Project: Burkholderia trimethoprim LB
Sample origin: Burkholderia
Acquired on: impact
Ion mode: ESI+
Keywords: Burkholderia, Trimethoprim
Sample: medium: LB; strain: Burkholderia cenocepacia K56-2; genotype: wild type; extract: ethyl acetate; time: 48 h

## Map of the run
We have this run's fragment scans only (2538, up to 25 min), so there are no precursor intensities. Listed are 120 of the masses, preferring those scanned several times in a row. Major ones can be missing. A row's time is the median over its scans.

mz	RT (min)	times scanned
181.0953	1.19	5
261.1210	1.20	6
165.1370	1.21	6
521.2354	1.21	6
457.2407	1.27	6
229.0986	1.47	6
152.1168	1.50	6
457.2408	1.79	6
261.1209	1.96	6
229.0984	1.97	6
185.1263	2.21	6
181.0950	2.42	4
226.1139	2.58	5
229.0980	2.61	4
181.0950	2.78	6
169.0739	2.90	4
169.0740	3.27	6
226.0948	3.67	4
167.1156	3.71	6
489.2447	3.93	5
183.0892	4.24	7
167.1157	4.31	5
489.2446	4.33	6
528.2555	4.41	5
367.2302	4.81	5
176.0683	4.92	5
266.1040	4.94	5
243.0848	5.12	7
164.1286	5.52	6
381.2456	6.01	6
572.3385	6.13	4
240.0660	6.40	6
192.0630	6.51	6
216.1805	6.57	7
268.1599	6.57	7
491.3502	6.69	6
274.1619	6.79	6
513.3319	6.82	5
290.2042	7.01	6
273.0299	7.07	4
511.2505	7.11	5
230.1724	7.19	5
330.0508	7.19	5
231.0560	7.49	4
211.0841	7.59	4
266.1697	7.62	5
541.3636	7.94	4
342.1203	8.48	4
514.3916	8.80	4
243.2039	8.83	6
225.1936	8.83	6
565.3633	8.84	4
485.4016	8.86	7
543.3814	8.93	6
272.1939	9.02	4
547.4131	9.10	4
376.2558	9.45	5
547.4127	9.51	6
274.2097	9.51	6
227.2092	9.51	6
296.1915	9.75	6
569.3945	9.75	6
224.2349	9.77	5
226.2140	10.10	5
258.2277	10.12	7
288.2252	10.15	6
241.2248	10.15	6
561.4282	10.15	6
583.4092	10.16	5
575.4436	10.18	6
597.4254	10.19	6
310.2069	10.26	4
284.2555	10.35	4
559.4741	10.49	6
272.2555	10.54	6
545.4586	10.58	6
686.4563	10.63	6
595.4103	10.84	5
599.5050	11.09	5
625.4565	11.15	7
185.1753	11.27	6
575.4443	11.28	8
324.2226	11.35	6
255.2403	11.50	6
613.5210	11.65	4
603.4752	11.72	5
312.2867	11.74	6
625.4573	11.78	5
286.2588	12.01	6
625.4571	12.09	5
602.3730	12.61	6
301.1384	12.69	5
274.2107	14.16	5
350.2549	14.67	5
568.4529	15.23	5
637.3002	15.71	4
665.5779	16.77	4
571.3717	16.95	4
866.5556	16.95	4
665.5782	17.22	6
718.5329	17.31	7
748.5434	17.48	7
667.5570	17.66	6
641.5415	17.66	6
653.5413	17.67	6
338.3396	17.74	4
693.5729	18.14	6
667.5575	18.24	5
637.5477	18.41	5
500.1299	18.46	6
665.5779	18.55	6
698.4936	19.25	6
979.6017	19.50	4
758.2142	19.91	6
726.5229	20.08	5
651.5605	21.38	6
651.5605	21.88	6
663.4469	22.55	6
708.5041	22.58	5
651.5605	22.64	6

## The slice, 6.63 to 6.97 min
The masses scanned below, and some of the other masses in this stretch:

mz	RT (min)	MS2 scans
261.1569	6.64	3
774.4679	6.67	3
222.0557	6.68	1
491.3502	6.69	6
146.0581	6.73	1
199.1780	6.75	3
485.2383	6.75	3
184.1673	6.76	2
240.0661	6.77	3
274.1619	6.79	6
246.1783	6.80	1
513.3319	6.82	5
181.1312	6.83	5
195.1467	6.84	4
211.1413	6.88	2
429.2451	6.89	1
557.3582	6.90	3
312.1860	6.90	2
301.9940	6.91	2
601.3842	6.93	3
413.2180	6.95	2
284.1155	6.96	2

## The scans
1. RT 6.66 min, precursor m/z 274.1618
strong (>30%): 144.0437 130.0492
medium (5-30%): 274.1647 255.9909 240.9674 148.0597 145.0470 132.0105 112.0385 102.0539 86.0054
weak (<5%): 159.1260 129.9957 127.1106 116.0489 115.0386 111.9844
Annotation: Likely formula C13H23NO5 ([M+H]+, ion C13H24NO5+). Likely class: Carboxylic acids and derivatives.
Chance of each structure for C13H23NO5 [M+H]+: 0.27 Glu-C8:0, CCCCCCCC(=O)NC(CCC(=O)O)C(=O)O | 0.73 other
Assigned peaks: 102.0539 C4H8NO2+ loss of C9H16O3 | 112.0385 C5H6NO2+ loss of C8H18O3 | 127.1106 C8H15O+ loss of C5H9NO4 | 130.0492 C5H8NO3+ loss of C8H16O2 | 144.0437 C9H6NO+ | 148.0597 C5H10NO4+ loss of C8H14O | 274.1647 C13H24NO5+ (precursor)

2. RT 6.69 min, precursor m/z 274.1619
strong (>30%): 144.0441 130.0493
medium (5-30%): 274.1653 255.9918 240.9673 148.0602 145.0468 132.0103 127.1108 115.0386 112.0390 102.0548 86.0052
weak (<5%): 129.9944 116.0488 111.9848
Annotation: Likely formula C13H23NO5 ([M+H]+, ion C13H24NO5+). Likely class: Carboxylic acids and derivatives.
Chance of each structure for C13H23NO5 [M+H]+: 0.27 Glu-C8:0, CCCCCCCC(=O)NC(CCC(=O)O)C(=O)O | 0.73 other
Assigned peaks: 102.0548 C4H8NO2+ loss of C9H16O3 | 112.0390 C5H6NO2+ loss of C8H18O3 | 115.0386 C5H7O3+ loss of C8H17NO2 | 127.1108 C8H15O+ loss of C5H9NO4 | 130.0493 C5H8NO3+ loss of C8H16O2 | 144.0441 C9H6NO+ | 148.0602 C5H10NO4+ loss of C8H14O | 274.1653 C13H24NO5+ (precursor)

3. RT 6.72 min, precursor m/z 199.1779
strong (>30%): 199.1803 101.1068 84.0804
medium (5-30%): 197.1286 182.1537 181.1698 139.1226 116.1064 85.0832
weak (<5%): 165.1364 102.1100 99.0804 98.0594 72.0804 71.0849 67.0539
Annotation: Composition C11H23N2O+; not identified further.
Assigned peaks: 84.0804 C5H10N+ loss of C6H13NO | 101.1068 C5H13N2+ loss of C6H10O | 116.1064 C6H14NO+ loss of C5H9N | 139.1226 C8H15N2+ loss of C3H8O | 181.1698 C11H21N2+ loss of H2O | 182.1537 C11H20NO+ loss of NH3 | 199.1803 C11H23N2O+ (precursor)

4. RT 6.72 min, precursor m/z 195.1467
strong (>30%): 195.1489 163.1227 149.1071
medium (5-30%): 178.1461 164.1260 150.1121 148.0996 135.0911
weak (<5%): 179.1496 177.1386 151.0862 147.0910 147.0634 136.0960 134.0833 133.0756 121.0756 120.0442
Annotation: Composition C11H19N2O+; not identified further. Likely class: Diazines.
Assigned peaks: 121.0756 C7H9N2+ loss of C4H10O | 133.0756 C8H9N2+ | 135.0911 C8H11N2+ loss of C3H8O | 147.0910 C9H11N2+ | 148.0996 C9H12N2+• | 149.1071 C9H13N2+ loss of C2H6O | 151.0862 C8H11N2O+ loss of C3H8 | 163.1227 C10H15N2+ loss of CH4O | 177.1386 C11H17N2+ loss of H2O | 178.1461 C11H18N2+• | 195.1489 C11H19N2O+ (precursor)

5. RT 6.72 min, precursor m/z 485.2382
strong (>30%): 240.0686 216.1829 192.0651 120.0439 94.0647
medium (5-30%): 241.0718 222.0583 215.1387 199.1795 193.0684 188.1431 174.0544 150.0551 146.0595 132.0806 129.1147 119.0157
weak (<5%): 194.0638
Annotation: Fragments with one fitting formula: 132.0806 C9H10N+, 94.0647 C6H8N+. Tentative formulas, best first: C22H37N4O6S+ 0.09. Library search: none.

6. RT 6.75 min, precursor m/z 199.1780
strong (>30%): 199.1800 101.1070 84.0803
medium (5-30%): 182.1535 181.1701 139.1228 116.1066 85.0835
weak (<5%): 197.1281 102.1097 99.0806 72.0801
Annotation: Composition C11H23N2O+; not identified further.
Assigned peaks: 84.0803 C5H10N+ loss of C6H13NO | 99.0806 C6H11O+ loss of C5H12N2 | 101.1070 C5H13N2+ loss of C6H10O | 116.1066 C6H14NO+ loss of C5H9N | 139.1228 C8H15N2+ loss of C3H8O | 181.1701 C11H21N2+ loss of H2O | 182.1535 C11H20NO+ loss of NH3 | 199.1800 C11H23N2O+ (precursor)

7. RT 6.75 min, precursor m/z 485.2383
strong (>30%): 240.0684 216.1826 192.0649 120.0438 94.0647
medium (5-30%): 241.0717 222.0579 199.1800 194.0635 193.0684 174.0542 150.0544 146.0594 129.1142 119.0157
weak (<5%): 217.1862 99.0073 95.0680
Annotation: Fragments with one fitting formula: 94.0647 C6H8N+. Tentative formulas, best first: C22H37N4O6S+ 0.09. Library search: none.

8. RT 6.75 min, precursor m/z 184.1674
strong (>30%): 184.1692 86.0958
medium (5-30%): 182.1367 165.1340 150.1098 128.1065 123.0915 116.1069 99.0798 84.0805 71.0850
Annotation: Likely formula C11H21NO ([M+H]+, ion C11H22NO+).
Chance of each structure for C11H21NO [M+H]+: 0.09 3-methyl-N-[(E)-pent-3-enyl]pentanamide, CC=CCCNC(=O)CC(C)CC | 0.04 N-pent-4-enylhexanamide, C=CCCCNC(=O)CCCCC | 0.87 other
Assigned peaks: 71.0850 C5H11+ loss of C6H11NO | 84.0805 C5H10N+ loss of C6H12O | 86.0958 C5H12N+ loss of C6H10O | 99.0798 C6H11O+ loss of C5H11N | 116.1069 C6H14NO+ loss of C5H8 | 128.1065 C7H14NO+ loss of C4H8 | 184.1692 C11H22NO+ (precursor)

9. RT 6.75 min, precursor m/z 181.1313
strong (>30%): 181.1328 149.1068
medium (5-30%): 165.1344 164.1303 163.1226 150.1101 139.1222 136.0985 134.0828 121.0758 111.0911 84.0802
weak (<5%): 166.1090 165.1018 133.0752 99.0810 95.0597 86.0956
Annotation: Likely formula C10H16N2O ([M+H]+, ion C10H17N2O+).
Chance of each structure for C10H16N2O [M+H]+: 0.36 1-oxido-2,5-di(propan-2-yl)pyrazin-1-ium, CC(C)c1c[n+]([O-])c(C(C)C)cn1 | 0.64 other
Assigned peaks: 84.0802 C5H10N+ loss of C5H7NO | 86.0956 C5H12N+ loss of C5H5NO | 99.0810 C6H11O+ loss of C4H6N2 | 111.0911 C6H11N2+ loss of C4H6O | 121.0758 C7H9N2+ loss of C3H8O | 133.0752 C8H9N2+ | 136.0985 C8H12N2+• | 139.1222 C8H15N2+ loss of C2H2O | 149.1068 C9H13N2+ loss of CH4O | 163.1226 C10H15N2+ loss of H2O | 164.1303 C10H16N2+• | 165.1018 C9H13N2O+ loss of CH4 | 181.1328 C10H17N2O+ (precursor)

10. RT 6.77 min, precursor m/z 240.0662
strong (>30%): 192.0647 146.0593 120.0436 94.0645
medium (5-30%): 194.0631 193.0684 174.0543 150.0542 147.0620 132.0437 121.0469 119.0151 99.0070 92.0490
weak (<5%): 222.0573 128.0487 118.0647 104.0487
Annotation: Composition C11H14NO3S+; not identified further.
Assigned peaks: 92.0490 C6H6N+ loss of C5H8O3S | 94.0645 C6H8N+ loss of C5H6O3S | 99.0070 C4H3O3+ loss of C7H11NS | 104.0487 C7H6N+ loss of C4H8O3S | 118.0647 C8H8N+ loss of C3H6O3S | 119.0151 C4H7O2S+ loss of C7H7NO | 120.0436 C7H6NO+ loss of C4H8O2S | 128.0487 C9H6N+ | 132.0437 C8H6NO+ loss of C3H8O2S | 146.0593 C9H8NO+ loss of C2H6O2S | 150.0542 C8H8NO2+ loss of C3H6OS | 174.0543 C10H8NO2+ | 192.0647 C10H10NO3+ loss of CH4S | 194.0631 C10H12NOS+ loss of CH2O2 | 222.0573 C11H12NO2S+ loss of H2O

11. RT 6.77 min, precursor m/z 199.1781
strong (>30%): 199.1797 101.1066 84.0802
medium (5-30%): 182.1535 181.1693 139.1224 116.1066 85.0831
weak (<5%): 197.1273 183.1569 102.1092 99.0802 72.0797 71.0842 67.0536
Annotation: Composition C11H23N2O+; not identified further.
Assigned peaks: 84.0802 C5H10N+ loss of C6H13NO | 99.0802 C6H11O+ loss of C5H12N2 | 101.1066 C5H13N2+ loss of C6H10O | 116.1066 C6H14NO+ loss of C5H9N | 139.1224 C8H15N2+ loss of C3H8O | 181.1693 C11H21N2+ loss of H2O | 182.1535 C11H20NO+ loss of NH3 | 199.1797 C11H23N2O+ (precursor)

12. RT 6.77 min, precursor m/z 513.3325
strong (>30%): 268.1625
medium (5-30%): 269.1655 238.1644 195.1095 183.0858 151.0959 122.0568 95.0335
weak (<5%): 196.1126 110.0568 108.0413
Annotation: Likely formula C11H23N3O3 ([2M+Na]+, ion C22H46N6NaO6+). Another ion of the same compound would help confirm this.
Assigned peaks: 122.0568 C5H9NNaO+ | 183.0858 C6H15O6+ | 195.1095 C8H16N2NaO2+ | 268.1625 C11H23N3NaO3+

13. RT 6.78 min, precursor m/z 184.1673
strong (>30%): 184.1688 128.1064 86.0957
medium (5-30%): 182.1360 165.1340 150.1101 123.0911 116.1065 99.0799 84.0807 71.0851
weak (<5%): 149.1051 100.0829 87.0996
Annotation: Likely formula C11H21NO ([M+H]+, ion C11H22NO+).
Chance of each structure for C11H21NO [M+H]+: 0.09 3-methyl-N-[(E)-pent-3-enyl]pentanamide, CC=CCCNC(=O)CC(C)CC | 0.04 N-pent-4-enylhexanamide, C=CCCCNC(=O)CCCCC | 0.87 other
Assigned peaks: 71.0851 C5H11+ loss of C6H11NO | 84.0807 C5H10N+ loss of C6H12O | 86.0957 C5H12N+ loss of C6H10O | 99.0799 C6H11O+ loss of C5H11N | 116.1065 C6H14NO+ loss of C5H8 | 128.1064 C7H14NO+ loss of C4H8 | 184.1688 C11H22NO+ (precursor)

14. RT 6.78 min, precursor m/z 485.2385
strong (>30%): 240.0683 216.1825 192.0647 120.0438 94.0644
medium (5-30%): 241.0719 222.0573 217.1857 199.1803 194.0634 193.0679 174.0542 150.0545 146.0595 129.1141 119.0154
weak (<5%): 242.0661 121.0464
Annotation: Fragments with one fitting formula: 94.0644 C6H8N+. Tentative formulas, best first: C22H37N4O6S+ 0.09. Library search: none.

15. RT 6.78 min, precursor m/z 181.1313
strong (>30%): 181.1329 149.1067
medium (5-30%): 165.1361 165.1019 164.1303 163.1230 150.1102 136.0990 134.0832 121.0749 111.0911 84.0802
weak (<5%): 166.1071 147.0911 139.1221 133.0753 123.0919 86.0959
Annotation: Likely formula C10H16N2O ([M+H]+, ion C10H17N2O+).
Chance of each structure for C10H16N2O [M+H]+: 0.36 1-oxido-2,5-di(propan-2-yl)pyrazin-1-ium, CC(C)c1c[n+]([O-])c(C(C)C)cn1 | 0.64 other
Assigned peaks: 84.0802 C5H10N+ loss of C5H7NO | 86.0959 C5H12N+ loss of C5H5NO | 111.0911 C6H11N2+ loss of C4H6O | 121.0749 C7H9N2+ loss of C3H8O | 123.0919 C7H11N2+ loss of C3H6O | 133.0753 C8H9N2+ | 134.0832 C8H10N2+• | 136.0990 C8H12N2+• | 139.1221 C8H15N2+ loss of C2H2O | 147.0911 C9H11N2+ | 149.1067 C9H13N2+ loss of CH4O | 163.1230 C10H15N2+ loss of H2O | 164.1303 C10H16N2+• | 165.1019 C9H13N2O+ loss of CH4 | 181.1329 C10H17N2O+ (precursor)

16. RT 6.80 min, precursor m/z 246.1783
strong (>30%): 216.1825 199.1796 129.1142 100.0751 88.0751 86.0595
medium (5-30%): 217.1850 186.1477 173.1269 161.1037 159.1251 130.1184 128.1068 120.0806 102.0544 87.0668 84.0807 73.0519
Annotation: Elutes with scan 12, and the two masses fit one molecule, C11H23N3O3, as [2M+Na]+ there and [M+H]+ here. So this ion is probably C11H24N3O3+.
Assigned peaks: 84.0807 C5H10N+ loss of C6H14N2O3 | 86.0595 C4H8NO+ loss of C7H16N2O2 | 88.0751 C4H10NO+ loss of C7H14N2O2 | 100.0751 C5H10NO+ loss of C6H14N2O2 | 128.1068 C7H14NO+ loss of C4H10N2O2 | 186.1477 C10H20NO2+ loss of CH4N2O

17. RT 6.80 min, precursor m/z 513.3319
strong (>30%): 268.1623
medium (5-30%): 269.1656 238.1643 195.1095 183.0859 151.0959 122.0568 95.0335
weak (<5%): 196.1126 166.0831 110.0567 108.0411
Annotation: Likely formula C11H23N3O3 ([2M+Na]+, ion C22H46N6NaO6+). Another ion of the same compound would help confirm this.
Assigned peaks: 108.0411 C4H7NNaO+ | 122.0568 C5H9NNaO+ | 183.0859 C6H15O6+ | 195.1095 C8H16N2NaO2+ | 268.1623 C11H23N3NaO3+

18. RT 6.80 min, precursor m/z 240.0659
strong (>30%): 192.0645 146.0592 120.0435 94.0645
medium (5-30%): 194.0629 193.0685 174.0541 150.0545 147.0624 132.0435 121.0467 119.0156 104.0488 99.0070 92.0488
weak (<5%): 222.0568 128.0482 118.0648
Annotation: [M+H]+ of C11H13NO3S; best candidate, uncertain: Thiobutacin, CSC(CC(=O)c1ccccc1N)C(=O)O.
Chance of each structure for C11H13NO3S [M+H]+: 0.69 Thiobutacin, CSC(CC(=O)c1ccccc1N)C(=O)O | 0.06 4-anilino-2-methylsulfanyl-4-oxobutanoic acid, CSC(CC(=O)Nc1ccccc1)C(=O)O | 0.25 other
Assigned peaks: 92.0488 C6H6N+ loss of C5H8O3S | 94.0645 C6H8N+ loss of C5H6O3S | 99.0070 C4H3O3+ loss of C7H11NS | 104.0488 C7H6N+ loss of C4H8O3S | 118.0648 C8H8N+ loss of C3H6O3S | 119.0156 C4H7O2S+ loss of C7H7NO | 120.0435 C7H6NO+ loss of C4H8O2S | 128.0482 C9H6N+ | 132.0435 C8H6NO+ loss of C3H8O2S | 146.0592 C9H8NO+ loss of C2H6O2S | 150.0545 C8H8NO2+ loss of C3H6OS | 174.0541 C10H8NO2+ | 192.0645 C10H10NO3+ loss of CH4S | 194.0629 C10H12NOS+ loss of CH2O2 | 222.0568 C11H12NO2S+ loss of H2O

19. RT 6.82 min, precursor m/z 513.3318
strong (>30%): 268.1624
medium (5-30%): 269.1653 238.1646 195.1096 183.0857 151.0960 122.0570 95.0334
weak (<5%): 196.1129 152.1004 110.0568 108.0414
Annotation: Likely formula C11H23N3O3 ([2M+Na]+, ion C22H46N6NaO6+). Another ion of the same compound would help confirm this.
Assigned peaks: 108.0414 C4H7NNaO+ | 122.0570 C5H9NNaO+ | 151.0960 C6H15O4+ | 195.1096 C8H16N2NaO2+ | 268.1624 C11H23N3NaO3+

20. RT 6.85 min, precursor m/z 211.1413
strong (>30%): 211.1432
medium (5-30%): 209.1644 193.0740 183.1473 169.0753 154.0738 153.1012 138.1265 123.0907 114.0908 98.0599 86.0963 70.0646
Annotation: [M+H]+ of C11H18N2O2; probably Cyclo(proline-leucine), CC(C)CC1NC(=O)C2CCCN2C1=O or a near isomer. Likely class: Carboxylic acids and derivatives.
Chance of each structure for C11H18N2O2 [M+H]+: 0.19 Cyclo(proline-leucine), CC(C)CC1NC(=O)C2CCCN2C1=O | 0.81 other
Assigned peaks: 70.0646 C4H8N+ loss of C7H11NO2 | 86.0963 C5H12N+ loss of C6H7NO2 | 98.0599 C5H8NO+ loss of C6H11NO | 114.0908 C6H12NO+ loss of C5H7NO | 123.0907 C7H11N2+ loss of C4H8O2 | 138.1265 C9H16N+ loss of C2H3NO2 | 153.1012 C8H13N2O+ loss of C3H6O | 154.0738 C7H10N2O2+• | 211.1432 C11H19N2O2+ (precursor)

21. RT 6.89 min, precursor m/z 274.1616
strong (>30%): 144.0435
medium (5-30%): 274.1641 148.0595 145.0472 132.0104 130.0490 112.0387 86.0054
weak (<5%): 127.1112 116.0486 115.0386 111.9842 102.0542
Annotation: Likely formula C13H23NO5 ([M+H]+, ion C13H24NO5+). Likely class: Carboxylic acids and derivatives.
Chance of each structure for C13H23NO5 [M+H]+: 0.27 Glu-C8:0, CCCCCCCC(=O)NC(CCC(=O)O)C(=O)O | 0.73 other
Assigned peaks: 112.0387 C5H6NO2+ loss of C8H18O3 | 130.0490 C5H8NO3+ loss of C8H16O2 | 144.0435 C9H6NO+ | 148.0595 C5H10NO4+ loss of C8H14O | 274.1641 C13H24NO5+ (precursor)

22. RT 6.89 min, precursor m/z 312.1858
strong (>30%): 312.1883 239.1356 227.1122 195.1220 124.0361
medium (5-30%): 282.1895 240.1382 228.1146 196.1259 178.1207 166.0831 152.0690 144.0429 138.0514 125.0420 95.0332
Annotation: Likely formula C13H27N3O4 ([M+Na]+, ion C13H27N3NaO4+). Another ion of the same compound would help confirm this.
Assigned peaks: 95.0332 C2H7O4+ | 124.0361 C4H7NNaO2+ loss of C9H20N2O2 | 166.0831 C7H13NNaO2+ loss of C6H14N2O2 | 178.1207 C9H17NNaO+ loss of C4H10N2O3 | 239.1356 C10H20N2NaO3+ loss of C3H7NO | 312.1883 C13H27N3NaO4+ (precursor)

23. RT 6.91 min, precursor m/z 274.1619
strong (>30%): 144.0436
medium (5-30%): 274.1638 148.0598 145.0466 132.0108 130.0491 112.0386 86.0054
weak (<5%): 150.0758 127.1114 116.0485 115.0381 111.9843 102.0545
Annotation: Likely formula C13H23NO5 ([M+H]+, ion C13H24NO5+). Likely class: Carboxylic acids and derivatives.
Chance of each structure for C13H23NO5 [M+H]+: 0.27 Glu-C8:0, CCCCCCCC(=O)NC(CCC(=O)O)C(=O)O | 0.73 other
Assigned peaks: 112.0386 C5H6NO2+ loss of C8H18O3 | 127.1114 C8H15O+ loss of C5H9NO4 | 130.0491 C5H8NO3+ loss of C8H16O2 | 144.0436 C9H6NO+ | 148.0598 C5H10NO4+ loss of C8H14O | 274.1638 C13H24NO5+ (precursor)

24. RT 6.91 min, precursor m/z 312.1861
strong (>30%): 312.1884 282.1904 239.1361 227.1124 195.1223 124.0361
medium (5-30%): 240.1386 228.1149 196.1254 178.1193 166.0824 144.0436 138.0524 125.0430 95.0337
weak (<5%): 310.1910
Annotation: Likely formula C13H27N3O4 ([M+Na]+, ion C13H27N3NaO4+). Another ion of the same compound would help confirm this.
Assigned peaks: 95.0337 C2H7O4+ | 124.0361 C4H7NNaO2+ loss of C9H20N2O2 | 138.0524 C5H9NNaO2+ loss of C8H18N2O2 | 144.0436 C9H6NO+ | 178.1193 C9H17NNaO+ loss of C4H10N2O3 | 239.1361 C10H20N2NaO3+ loss of C3H7NO | 312.1884 C13H27N3NaO4+ (precursor)

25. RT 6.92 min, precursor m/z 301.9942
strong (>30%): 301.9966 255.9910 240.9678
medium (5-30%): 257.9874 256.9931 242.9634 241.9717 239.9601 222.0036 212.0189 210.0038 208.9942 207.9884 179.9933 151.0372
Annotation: Reads as metal adduct ion.

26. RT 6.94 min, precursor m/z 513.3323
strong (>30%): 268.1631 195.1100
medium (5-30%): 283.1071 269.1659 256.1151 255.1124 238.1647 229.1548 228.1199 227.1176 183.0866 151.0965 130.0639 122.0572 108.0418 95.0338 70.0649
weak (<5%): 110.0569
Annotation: Fragments with one fitting formula: 130.0639 C9H8N+, 70.0649 C4H8N+. No formula scored well. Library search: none.

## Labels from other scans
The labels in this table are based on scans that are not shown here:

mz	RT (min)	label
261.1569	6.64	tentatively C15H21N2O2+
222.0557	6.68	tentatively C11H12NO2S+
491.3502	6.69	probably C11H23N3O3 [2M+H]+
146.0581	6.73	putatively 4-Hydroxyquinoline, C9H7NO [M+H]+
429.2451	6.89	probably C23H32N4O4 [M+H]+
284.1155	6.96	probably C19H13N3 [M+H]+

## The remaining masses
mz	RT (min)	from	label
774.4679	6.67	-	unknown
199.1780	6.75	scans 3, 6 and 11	C11H23N2O+
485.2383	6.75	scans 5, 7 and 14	unknown
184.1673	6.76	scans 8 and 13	probably C11H21NO [M+H]+
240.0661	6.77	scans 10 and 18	tentatively Thiobutacin, C11H13NO3S [M+H]+
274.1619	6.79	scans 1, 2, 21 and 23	probably C13H23NO5 [M+H]+
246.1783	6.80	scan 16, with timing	probably [M+H]+ of the molecule that gives 513.3319 (C11H23N3O3)
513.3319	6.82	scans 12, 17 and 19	probably C11H23N3O3 [2M+Na]+
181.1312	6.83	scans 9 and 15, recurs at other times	probably C10H16N2O [M+H]+ (perhaps background, or a peak's tail)
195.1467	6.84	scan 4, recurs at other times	C11H19N2O+ (perhaps background, or a peak's tail)
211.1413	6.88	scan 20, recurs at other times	likely Cyclo(proline-leucine) or an isomer, C11H18N2O2 [M+H]+ (perhaps background, or a peak's tail)
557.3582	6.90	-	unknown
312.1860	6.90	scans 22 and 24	probably C13H27N3O4 [M+Na]+
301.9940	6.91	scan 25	probably a metal adduct ion
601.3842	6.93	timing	probably [2M+Na]+ of the molecule that gives 312.1860 (C13H27N3O4)
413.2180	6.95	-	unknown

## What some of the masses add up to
- At 6.82 min, 2 masses probably come from one molecule, C11H23N3O3: 513.3319 [2M+Na]+ and 246.1783 [M+H]+.
- At 6.90 min, 2 masses probably come from one molecule, C13H27N3O4: 312.1860 [M+Na]+ and 601.3842 [2M+Na]+.